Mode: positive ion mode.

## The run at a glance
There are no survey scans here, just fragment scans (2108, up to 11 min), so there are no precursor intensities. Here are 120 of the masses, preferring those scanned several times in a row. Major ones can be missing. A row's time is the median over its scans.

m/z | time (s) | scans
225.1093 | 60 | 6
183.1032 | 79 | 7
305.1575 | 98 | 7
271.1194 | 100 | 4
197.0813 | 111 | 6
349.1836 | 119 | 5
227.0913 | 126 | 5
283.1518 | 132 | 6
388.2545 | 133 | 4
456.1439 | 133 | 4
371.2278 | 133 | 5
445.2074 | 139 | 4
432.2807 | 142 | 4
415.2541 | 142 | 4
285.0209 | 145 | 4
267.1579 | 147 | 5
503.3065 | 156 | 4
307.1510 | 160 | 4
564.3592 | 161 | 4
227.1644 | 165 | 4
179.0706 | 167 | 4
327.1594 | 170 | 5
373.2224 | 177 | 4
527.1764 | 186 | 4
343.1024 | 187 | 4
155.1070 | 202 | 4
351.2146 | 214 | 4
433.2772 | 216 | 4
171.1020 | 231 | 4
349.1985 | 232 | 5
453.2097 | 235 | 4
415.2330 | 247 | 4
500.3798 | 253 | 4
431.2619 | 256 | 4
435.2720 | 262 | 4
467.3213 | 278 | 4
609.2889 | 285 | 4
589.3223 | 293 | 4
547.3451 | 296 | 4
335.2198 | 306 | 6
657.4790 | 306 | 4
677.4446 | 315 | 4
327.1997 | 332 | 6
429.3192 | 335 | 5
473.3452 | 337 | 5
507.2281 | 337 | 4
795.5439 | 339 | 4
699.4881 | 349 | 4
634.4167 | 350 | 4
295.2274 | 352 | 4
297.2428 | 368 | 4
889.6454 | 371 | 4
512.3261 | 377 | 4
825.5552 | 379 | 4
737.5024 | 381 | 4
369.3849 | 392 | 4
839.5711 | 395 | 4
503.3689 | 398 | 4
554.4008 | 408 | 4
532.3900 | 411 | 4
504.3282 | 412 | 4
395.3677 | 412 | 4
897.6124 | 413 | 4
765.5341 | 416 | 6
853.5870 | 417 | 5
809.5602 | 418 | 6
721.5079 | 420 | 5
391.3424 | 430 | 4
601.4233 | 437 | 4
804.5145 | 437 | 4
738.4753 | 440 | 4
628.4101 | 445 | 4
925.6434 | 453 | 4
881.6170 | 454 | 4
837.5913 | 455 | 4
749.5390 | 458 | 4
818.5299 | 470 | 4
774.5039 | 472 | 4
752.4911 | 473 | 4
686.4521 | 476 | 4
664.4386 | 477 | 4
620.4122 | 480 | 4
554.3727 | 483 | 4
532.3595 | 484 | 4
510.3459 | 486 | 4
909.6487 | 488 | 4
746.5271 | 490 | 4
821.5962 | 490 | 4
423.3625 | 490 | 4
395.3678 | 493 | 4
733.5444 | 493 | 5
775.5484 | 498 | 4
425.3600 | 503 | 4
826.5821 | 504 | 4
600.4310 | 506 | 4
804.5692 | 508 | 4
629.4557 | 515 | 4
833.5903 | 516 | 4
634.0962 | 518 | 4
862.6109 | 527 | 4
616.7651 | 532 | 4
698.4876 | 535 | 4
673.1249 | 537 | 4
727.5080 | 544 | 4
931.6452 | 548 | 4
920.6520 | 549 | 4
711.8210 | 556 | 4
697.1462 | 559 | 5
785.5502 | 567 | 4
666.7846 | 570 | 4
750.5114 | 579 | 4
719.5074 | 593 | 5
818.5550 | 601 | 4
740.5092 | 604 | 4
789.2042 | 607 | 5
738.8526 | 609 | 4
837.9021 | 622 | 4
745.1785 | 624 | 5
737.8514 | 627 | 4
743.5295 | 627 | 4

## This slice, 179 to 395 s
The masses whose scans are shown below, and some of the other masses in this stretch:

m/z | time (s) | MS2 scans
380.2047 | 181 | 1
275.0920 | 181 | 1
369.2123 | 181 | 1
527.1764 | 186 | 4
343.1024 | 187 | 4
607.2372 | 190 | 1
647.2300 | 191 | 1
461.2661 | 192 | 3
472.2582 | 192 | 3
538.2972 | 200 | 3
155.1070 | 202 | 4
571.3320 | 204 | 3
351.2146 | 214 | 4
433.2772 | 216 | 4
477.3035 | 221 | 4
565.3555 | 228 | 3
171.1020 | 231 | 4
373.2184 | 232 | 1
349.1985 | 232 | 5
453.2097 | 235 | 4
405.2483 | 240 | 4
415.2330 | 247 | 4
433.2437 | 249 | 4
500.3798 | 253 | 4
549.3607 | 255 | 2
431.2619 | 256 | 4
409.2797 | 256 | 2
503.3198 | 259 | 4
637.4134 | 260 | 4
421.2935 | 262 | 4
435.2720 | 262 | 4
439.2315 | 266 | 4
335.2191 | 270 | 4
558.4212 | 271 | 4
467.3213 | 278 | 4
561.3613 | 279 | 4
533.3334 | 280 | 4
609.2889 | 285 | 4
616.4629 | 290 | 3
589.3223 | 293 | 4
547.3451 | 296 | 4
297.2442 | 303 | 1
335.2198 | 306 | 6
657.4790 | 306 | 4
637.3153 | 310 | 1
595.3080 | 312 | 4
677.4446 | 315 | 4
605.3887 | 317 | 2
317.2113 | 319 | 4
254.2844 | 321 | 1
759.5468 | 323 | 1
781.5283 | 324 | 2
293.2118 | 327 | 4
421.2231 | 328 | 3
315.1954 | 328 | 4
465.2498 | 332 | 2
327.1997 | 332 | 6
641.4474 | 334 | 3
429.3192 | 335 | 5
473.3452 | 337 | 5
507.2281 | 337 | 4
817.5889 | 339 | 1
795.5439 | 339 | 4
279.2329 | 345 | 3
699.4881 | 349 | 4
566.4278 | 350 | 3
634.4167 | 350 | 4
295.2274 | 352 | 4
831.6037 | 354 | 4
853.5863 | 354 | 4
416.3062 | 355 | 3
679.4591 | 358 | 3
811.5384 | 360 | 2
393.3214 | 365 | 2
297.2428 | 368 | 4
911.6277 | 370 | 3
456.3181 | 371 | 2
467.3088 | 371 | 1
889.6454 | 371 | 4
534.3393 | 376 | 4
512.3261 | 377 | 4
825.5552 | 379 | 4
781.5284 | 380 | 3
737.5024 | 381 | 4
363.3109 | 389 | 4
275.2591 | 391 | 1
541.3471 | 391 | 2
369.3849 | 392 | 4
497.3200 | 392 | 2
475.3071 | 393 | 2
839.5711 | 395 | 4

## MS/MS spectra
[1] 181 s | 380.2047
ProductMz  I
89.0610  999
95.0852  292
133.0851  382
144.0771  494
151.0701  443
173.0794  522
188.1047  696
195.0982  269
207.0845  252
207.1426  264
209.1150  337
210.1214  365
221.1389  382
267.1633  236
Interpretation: Best ion formula, uncertain: C20H30NO6+. A better scan would help confirm this.

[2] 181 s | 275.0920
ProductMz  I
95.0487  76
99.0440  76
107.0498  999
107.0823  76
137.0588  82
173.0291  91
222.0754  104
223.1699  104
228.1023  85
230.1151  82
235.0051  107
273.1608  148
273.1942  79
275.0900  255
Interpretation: Likely formula C15H14O5 ([M+H]+, ion C15H15O5+).
Possible structures for C15H14O5 [M+H]+ (probability):
  phloretin, O=C(CCc1ccc(O)cc1)c1c(O)cc(O)cc1O: 35%
  not listed: 65%
Peak formulas, by exact mass:
  95.0487 = C6H7O+
  99.0440 = C5H7O2+
  107.0498 = C7H7O+
  137.0588 = C8H9O2+
  275.0900 = C15H15O5+ precursor

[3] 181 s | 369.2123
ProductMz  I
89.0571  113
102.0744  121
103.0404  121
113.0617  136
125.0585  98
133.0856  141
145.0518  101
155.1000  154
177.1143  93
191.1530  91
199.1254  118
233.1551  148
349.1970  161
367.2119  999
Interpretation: Low-mass fragments fit 133.0856 C6H13O3+. No formula scored well. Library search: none.

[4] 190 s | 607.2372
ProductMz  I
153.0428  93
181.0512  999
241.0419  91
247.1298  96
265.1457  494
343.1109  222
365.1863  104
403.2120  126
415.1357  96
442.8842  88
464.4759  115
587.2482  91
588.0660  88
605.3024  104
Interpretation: Best ion formula, uncertain: C30H39O13+. A better scan would help confirm this.

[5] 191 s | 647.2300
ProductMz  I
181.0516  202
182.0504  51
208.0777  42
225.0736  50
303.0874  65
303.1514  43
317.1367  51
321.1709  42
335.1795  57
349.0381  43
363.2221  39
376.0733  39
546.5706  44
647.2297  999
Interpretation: Best ion formula, uncertain: C30H40NaO14+. A better scan would help confirm this.

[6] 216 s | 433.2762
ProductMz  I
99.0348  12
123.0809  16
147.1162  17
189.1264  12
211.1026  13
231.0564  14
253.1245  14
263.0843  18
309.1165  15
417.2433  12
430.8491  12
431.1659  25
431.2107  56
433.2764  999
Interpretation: Low-mass fragments fit 147.1162 C11H15+, 123.0809 C8H11O+. No formula scored well. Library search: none.

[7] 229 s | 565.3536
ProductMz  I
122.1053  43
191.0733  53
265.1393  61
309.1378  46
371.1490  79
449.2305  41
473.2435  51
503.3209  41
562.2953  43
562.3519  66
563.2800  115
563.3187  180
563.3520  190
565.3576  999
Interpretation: No formula scored well. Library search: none.

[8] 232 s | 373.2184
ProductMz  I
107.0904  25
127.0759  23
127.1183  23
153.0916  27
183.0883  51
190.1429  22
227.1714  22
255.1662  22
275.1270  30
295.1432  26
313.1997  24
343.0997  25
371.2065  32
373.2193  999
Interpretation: Best ion formula, uncertain: C20H31F2O4+. This ion alone may not settle the call.

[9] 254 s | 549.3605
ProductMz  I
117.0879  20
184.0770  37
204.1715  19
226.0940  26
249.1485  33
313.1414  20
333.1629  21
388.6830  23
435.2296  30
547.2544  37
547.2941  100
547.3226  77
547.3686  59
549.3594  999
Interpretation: No formula scored well. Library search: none.

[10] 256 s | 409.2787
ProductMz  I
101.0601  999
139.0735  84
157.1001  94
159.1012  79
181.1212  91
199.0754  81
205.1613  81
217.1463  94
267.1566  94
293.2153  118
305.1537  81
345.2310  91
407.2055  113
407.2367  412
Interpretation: Low-mass fragments fit 159.1012 C8H15O3+, 101.0601 C5H9O2+. No formula scored well. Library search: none.

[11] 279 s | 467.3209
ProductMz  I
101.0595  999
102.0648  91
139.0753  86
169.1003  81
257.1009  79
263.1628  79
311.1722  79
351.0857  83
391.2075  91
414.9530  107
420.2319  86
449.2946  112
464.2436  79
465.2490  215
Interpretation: Best ion formula, uncertain: C23H47O9+. A better scan would help confirm this.
Peak formulas, by exact mass:
  101.0595 = C5H9O2+
  139.0753 = C8H11O2+
  169.1003 = C13H13+

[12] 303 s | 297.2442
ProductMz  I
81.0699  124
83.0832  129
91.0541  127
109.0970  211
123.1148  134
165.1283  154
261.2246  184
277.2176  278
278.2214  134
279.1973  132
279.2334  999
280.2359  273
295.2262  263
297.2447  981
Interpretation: Neutral losses: H2O to 279.2334. Low-mass fragments fit 91.0541 C7H7+, 81.0699 C6H9+. No formula scored well. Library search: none.

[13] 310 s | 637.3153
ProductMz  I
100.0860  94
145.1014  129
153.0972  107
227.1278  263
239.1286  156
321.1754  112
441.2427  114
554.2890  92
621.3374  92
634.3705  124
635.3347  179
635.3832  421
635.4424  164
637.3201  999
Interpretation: Low-mass fragments fit 145.1014 C11H13+, 100.0860 C4H10N3+. No formula scored well. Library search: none.

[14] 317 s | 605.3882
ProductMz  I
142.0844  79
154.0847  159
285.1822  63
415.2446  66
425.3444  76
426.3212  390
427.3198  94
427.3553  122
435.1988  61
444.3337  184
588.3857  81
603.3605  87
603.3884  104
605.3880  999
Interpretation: Best ion formula, uncertain: C29H58NaO11+. This ion alone may not settle the call.

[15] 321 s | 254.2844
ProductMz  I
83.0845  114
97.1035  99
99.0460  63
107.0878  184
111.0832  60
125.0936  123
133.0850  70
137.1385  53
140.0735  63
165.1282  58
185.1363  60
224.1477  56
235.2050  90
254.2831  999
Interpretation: No formula scored well. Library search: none.

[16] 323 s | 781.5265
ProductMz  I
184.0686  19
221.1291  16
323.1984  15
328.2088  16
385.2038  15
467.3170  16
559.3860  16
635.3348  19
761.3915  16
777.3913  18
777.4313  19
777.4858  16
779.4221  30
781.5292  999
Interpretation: Best ion formula, uncertain: C38H78NaO14+. This ion alone may not settle the call.

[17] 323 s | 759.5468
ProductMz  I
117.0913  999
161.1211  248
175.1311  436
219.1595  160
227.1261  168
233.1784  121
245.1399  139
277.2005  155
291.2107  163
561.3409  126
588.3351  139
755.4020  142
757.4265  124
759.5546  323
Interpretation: Best ion formula, uncertain: C38H79O14+. A better scan would help confirm this.

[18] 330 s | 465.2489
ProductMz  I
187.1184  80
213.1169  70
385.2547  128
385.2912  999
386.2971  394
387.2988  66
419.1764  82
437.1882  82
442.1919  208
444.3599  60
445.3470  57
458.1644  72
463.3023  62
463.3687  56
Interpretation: Tentatively CCCCCCCCCCCCOCCOCCOCCOCCOS(=O)(=O)O or a related isomer (C20H42O8S, [M+Na]+). A better scan would help confirm this.
Peak formulas, by exact mass:
  385.2547 = C19H38NaO6+ (loss of CH4O2S)
  385.2912 = C20H42NaO5+ (loss of SO3)

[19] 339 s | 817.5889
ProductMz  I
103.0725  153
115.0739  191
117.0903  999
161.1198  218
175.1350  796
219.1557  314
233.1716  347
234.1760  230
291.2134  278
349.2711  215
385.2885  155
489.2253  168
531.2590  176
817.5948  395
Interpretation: Likely formula C41H84O15 ([M+H]+, ion C41H85O15+).

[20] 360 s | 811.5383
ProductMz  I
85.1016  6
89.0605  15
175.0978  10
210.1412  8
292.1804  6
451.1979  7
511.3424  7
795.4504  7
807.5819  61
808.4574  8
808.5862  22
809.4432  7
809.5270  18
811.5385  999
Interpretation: Low-mass fragments fit 85.1016 C6H13+. No formula scored well. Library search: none.

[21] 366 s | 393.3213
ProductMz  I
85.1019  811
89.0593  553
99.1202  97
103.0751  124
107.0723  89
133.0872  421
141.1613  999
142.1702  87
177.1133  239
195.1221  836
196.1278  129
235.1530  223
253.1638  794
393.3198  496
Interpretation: Low-mass fragments fit 103.0751 C5H11O2+, 89.0593 C4H9O2+. Often a marker: 89.0593 (polyethylene glycol unit); isomers are possible. No formula scored well. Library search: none.

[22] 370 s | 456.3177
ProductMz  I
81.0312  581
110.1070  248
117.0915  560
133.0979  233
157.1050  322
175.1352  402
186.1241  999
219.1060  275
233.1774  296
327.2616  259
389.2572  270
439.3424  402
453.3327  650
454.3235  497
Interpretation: Best ion formula, uncertain: C21H46NO9+. A better scan would help confirm this.

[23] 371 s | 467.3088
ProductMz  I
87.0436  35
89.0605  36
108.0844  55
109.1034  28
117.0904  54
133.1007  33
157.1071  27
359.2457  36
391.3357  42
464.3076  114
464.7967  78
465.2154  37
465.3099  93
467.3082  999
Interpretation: Low-mass fragments fit 133.1007 C10H13+, 87.0436 C4H7O2+. No formula scored well. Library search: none.

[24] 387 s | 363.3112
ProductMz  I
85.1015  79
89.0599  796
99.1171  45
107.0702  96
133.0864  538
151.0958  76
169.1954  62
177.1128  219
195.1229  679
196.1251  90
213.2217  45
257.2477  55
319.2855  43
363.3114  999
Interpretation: Tentatively 3,6,9,12-Tetraoxatetracosan-1-ol, CCCCCCCCCCCCOCCOCCOCCOCCO or a related isomer (C20H42O5, [M+H]+). Class: Organooxygen compounds.
Possible structures for C20H42O5 [M+H]+ (probability):
  3,6,9,12-Tetraoxatetracosan-1-ol, CCCCCCCCCCCCOCCOCCOCCOCCO: 41%
  not listed: 59%
Peak formulas, by exact mass:
  85.1015 = C6H13+
  99.1171 = C7H15+
  107.0702 = C4H11O3+
  151.0958 = C6H15O4+
  169.1954 = C12H25+
  195.1229 = C8H19O5+
  213.2217 = C14H29O+
  257.2477 = C16H33O2+
  363.3114 = C20H43O5+ precursor

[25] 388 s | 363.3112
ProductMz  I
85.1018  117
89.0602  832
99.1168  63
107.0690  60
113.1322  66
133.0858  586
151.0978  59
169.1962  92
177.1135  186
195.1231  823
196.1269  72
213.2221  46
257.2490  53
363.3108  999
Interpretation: Tentatively 3,6,9,12-Tetraoxatetracosan-1-ol, CCCCCCCCCCCCOCCOCCOCCOCCO or a related isomer (C20H42O5, [M+H]+). Class: Organooxygen compounds.
Possible structures for C20H42O5 [M+H]+ (probability):
  3,6,9,12-Tetraoxatetracosan-1-ol, CCCCCCCCCCCCOCCOCCOCCOCCO: 41%
  not listed: 59%
Peak formulas, by exact mass:
  85.1018 = C6H13+
  99.1168 = C7H15+
  113.1322 = C8H17+
  195.1231 = C8H19O5+
  363.3108 = C20H43O5+ precursor

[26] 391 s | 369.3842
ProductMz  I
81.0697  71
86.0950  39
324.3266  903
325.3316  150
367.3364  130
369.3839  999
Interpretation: Likely Stearamidopropyl dimethylamine, CCCCCCCCCCCCCCCCCC(=O)NCCCN(C)C or a close isomer (C23H48N2O, [M+H]+). Class: Fatty Acyls. A better scan would help confirm this.
Peak formulas, by exact mass:
  81.0697 = C6H9+
  324.3266 = C21H42NO+ (loss of C2H7N)
  369.3839 = C23H49N2O+ precursor

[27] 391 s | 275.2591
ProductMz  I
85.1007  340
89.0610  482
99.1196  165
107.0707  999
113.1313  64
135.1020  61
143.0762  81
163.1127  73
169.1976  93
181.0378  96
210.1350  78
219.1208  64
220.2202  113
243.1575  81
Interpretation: Best ion formula, uncertain: C16H35O3+. A better scan would help confirm this.
Possible structures for C16H34O3 [M+H]+ (probability):
  2-(2-dodecoxyethoxy)ethanol, CCCCCCCCCCCCOCCOCCO: 21%
  not listed: 79%
Peak formulas, by exact mass:
  85.1007 = C6H13+
  107.0707 = C4H11O3+
  113.1313 = C8H17+
  135.1020 = C6H15O3+

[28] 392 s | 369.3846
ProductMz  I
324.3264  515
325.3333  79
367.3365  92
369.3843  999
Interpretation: Likely formula C23H48N2O ([M+H]+, ion C23H49N2O+). A better scan would help confirm this.
Possible structures for C23H48N2O [M+H]+ (probability):
  Stearamidopropyl dimethylamine, CCCCCCCCCCCCCCCCCC(=O)NCCCN(C)C: 27%
  N-[3-(dimethylamino)propyl]-16-methylheptadecanamide, CC(C)CCCCCCCCCCCCCCC(=O)NCCCN(C)C: 13%
  N-[1-(dimethylamino)propan-2-yl]octadecanamide, CCCCCCCCCCCCCCCCCC(=O)NC(C)CN(C)C: 3%
  not listed: 57%
Peak formulas, by exact mass:
  324.3264 = C21H42NO+ (loss of C2H7N)
  369.3843 = C23H49N2O+ precursor

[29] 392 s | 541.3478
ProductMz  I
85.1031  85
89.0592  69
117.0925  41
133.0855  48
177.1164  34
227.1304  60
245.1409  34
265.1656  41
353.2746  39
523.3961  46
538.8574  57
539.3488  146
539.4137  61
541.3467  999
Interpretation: Low-mass fragments fit 133.0855 C6H13O3+, 89.0592 C4H9O2+. Often a marker: 133.0855 (polyethylene glycol unit), 89.0592 (polyethylene glycol unit); isomers are possible. No formula scored well. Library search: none.

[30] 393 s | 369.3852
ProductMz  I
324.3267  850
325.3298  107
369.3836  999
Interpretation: Tentatively Stearamidopropyl dimethylamine, CCCCCCCCCCCCCCCCCC(=O)NCCCN(C)C or a related isomer (C23H48N2O, [M+H]+). A better scan would help confirm this.
Peak formulas, by exact mass:
  324.3267 = C21H42NO+ (loss of C2H7N)
  369.3836 = C23H49N2O+ precursor

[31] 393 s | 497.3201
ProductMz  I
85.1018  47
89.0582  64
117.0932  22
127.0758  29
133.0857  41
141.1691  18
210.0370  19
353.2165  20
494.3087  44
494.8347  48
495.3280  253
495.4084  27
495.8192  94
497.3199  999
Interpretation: Low-mass fragments fit 133.0857 C6H13O3+, 127.0758 C7H11O2+, 85.1018 C6H13+. Often a marker: 133.0857 (polyethylene glycol unit); isomers are possible. No formula scored well. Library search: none.

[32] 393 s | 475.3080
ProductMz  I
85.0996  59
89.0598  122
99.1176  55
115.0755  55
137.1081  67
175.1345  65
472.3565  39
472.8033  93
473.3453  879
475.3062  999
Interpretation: Low-mass fragments fit 115.0755 C6H11O2+, 89.0598 C4H9O2+. No formula scored well. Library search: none.

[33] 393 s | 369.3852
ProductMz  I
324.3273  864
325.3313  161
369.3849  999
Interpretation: Best ion formula, uncertain: C23H49N2O+. A better scan would help confirm this.

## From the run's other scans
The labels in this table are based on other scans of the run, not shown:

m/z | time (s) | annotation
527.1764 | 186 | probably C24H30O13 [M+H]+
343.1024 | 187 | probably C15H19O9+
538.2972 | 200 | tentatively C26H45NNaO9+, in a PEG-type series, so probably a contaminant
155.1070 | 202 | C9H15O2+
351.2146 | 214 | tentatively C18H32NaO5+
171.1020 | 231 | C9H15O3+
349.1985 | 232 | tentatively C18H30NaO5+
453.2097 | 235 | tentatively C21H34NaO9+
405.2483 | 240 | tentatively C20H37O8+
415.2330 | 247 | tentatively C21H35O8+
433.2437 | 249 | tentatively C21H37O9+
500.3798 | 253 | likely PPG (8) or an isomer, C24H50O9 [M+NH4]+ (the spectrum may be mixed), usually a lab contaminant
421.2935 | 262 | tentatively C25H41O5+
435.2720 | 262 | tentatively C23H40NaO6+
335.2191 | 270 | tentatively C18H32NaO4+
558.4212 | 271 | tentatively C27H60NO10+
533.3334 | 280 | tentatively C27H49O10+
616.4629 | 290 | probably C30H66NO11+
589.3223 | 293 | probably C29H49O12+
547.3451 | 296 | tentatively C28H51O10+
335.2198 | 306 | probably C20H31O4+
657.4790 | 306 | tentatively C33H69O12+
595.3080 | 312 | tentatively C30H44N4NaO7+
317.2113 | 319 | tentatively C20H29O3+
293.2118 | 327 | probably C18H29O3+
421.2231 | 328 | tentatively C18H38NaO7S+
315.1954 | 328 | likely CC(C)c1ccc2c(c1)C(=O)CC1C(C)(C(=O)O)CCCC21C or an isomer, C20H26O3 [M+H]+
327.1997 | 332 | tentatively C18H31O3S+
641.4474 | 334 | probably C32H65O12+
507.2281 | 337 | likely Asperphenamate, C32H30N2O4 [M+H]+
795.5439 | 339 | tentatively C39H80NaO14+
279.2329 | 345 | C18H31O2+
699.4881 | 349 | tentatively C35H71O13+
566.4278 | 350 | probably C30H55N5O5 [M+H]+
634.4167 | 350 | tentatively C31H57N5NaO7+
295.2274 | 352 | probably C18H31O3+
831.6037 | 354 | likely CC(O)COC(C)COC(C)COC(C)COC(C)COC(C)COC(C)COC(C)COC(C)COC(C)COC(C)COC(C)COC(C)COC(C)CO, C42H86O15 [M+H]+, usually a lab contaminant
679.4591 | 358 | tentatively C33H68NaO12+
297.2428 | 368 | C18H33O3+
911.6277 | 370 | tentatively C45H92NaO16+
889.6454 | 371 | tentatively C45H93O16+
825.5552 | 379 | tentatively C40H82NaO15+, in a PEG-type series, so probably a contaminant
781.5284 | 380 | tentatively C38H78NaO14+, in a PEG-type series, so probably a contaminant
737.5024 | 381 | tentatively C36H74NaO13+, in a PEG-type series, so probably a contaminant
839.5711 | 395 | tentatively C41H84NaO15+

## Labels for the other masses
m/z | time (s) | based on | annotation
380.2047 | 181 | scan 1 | tentatively C20H30NO6+
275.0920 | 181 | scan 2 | probably C15H14O5 [M+H]+
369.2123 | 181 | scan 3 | unassigned
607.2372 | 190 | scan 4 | tentatively C30H39O13+
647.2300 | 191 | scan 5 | tentatively C30H40NaO14+
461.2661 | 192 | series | likely a PEG-type polymer or detergent, in a series with steps of C2H4O
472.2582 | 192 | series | likely a PEG-type polymer or detergent, in a series with steps of C2H4O
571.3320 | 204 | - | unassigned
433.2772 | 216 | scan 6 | unassigned
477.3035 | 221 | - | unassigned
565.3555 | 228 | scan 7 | unassigned
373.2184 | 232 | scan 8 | tentatively C20H31F2O4+
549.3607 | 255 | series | likely a PEG-type polymer or detergent, in a series with steps of C2H4O
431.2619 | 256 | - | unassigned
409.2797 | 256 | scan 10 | unassigned
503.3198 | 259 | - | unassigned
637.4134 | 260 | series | likely a PEG-type polymer or detergent, in a series with steps of C2H4O
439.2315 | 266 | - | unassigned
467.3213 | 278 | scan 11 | tentatively C23H47O9+
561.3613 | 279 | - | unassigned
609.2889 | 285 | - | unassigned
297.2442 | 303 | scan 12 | unassigned
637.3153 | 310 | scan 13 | unassigned
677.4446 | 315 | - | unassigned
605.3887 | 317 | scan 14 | tentatively C29H58NaO11+
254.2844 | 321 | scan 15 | unassigned
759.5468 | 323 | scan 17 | tentatively C38H79O14+
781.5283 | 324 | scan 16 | tentatively C38H78NaO14+
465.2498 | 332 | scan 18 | tentatively CCCCCCCCCCCCOCCOCCOCCOCCOS(=O)(=O)O or an isomer, C20H42O8S [M+Na]+, usually a lab contaminant
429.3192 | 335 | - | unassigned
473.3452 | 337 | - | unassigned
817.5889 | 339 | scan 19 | probably C41H84O15 [M+H]+
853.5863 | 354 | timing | probably [M+Na]+ of the molecule that gives 831.6037 (C42H86O15), usually a lab contaminant
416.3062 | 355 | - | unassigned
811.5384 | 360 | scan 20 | unassigned
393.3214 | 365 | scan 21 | unassigned
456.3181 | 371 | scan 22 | tentatively C21H46NO9+
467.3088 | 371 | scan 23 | unassigned
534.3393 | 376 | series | likely a PEG-type polymer or detergent, in a series with steps of C2H4O
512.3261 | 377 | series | likely a PEG-type polymer or detergent, in a series with steps of C2H4O
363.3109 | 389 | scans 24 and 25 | tentatively 3,6,9,12-Tetraoxatetracosan-1-ol or an isomer, C20H42O5 [M+H]+, usually a lab contaminant
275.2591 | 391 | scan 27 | tentatively C16H35O3+, in a PEG-type series, so probably a contaminant
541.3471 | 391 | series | likely a PEG-type polymer or detergent, in a series with steps of C2H4O
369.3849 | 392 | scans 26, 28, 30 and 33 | likely Stearamidopropyl dimethylamine or an isomer, C23H48N2O [M+H]+, usually a lab contaminant
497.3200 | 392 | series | likely a PEG-type polymer or detergent, in a series with steps of C2H4O
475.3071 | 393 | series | likely a PEG-type polymer or detergent, in a series with steps of C2H4O

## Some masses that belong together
- At 354 s, 2 masses probably come from one molecule, likely CC(O)COC(C)COC(C)COC(C)COC(C)COC(C)COC(C)COC(C)COC(C)COC(C)COC(C)COC(C)COC(C)COC(C)CO (C42H86O15), usually a lab contaminant: 831.6037 [M+H]+ and 853.5863 [M+Na]+.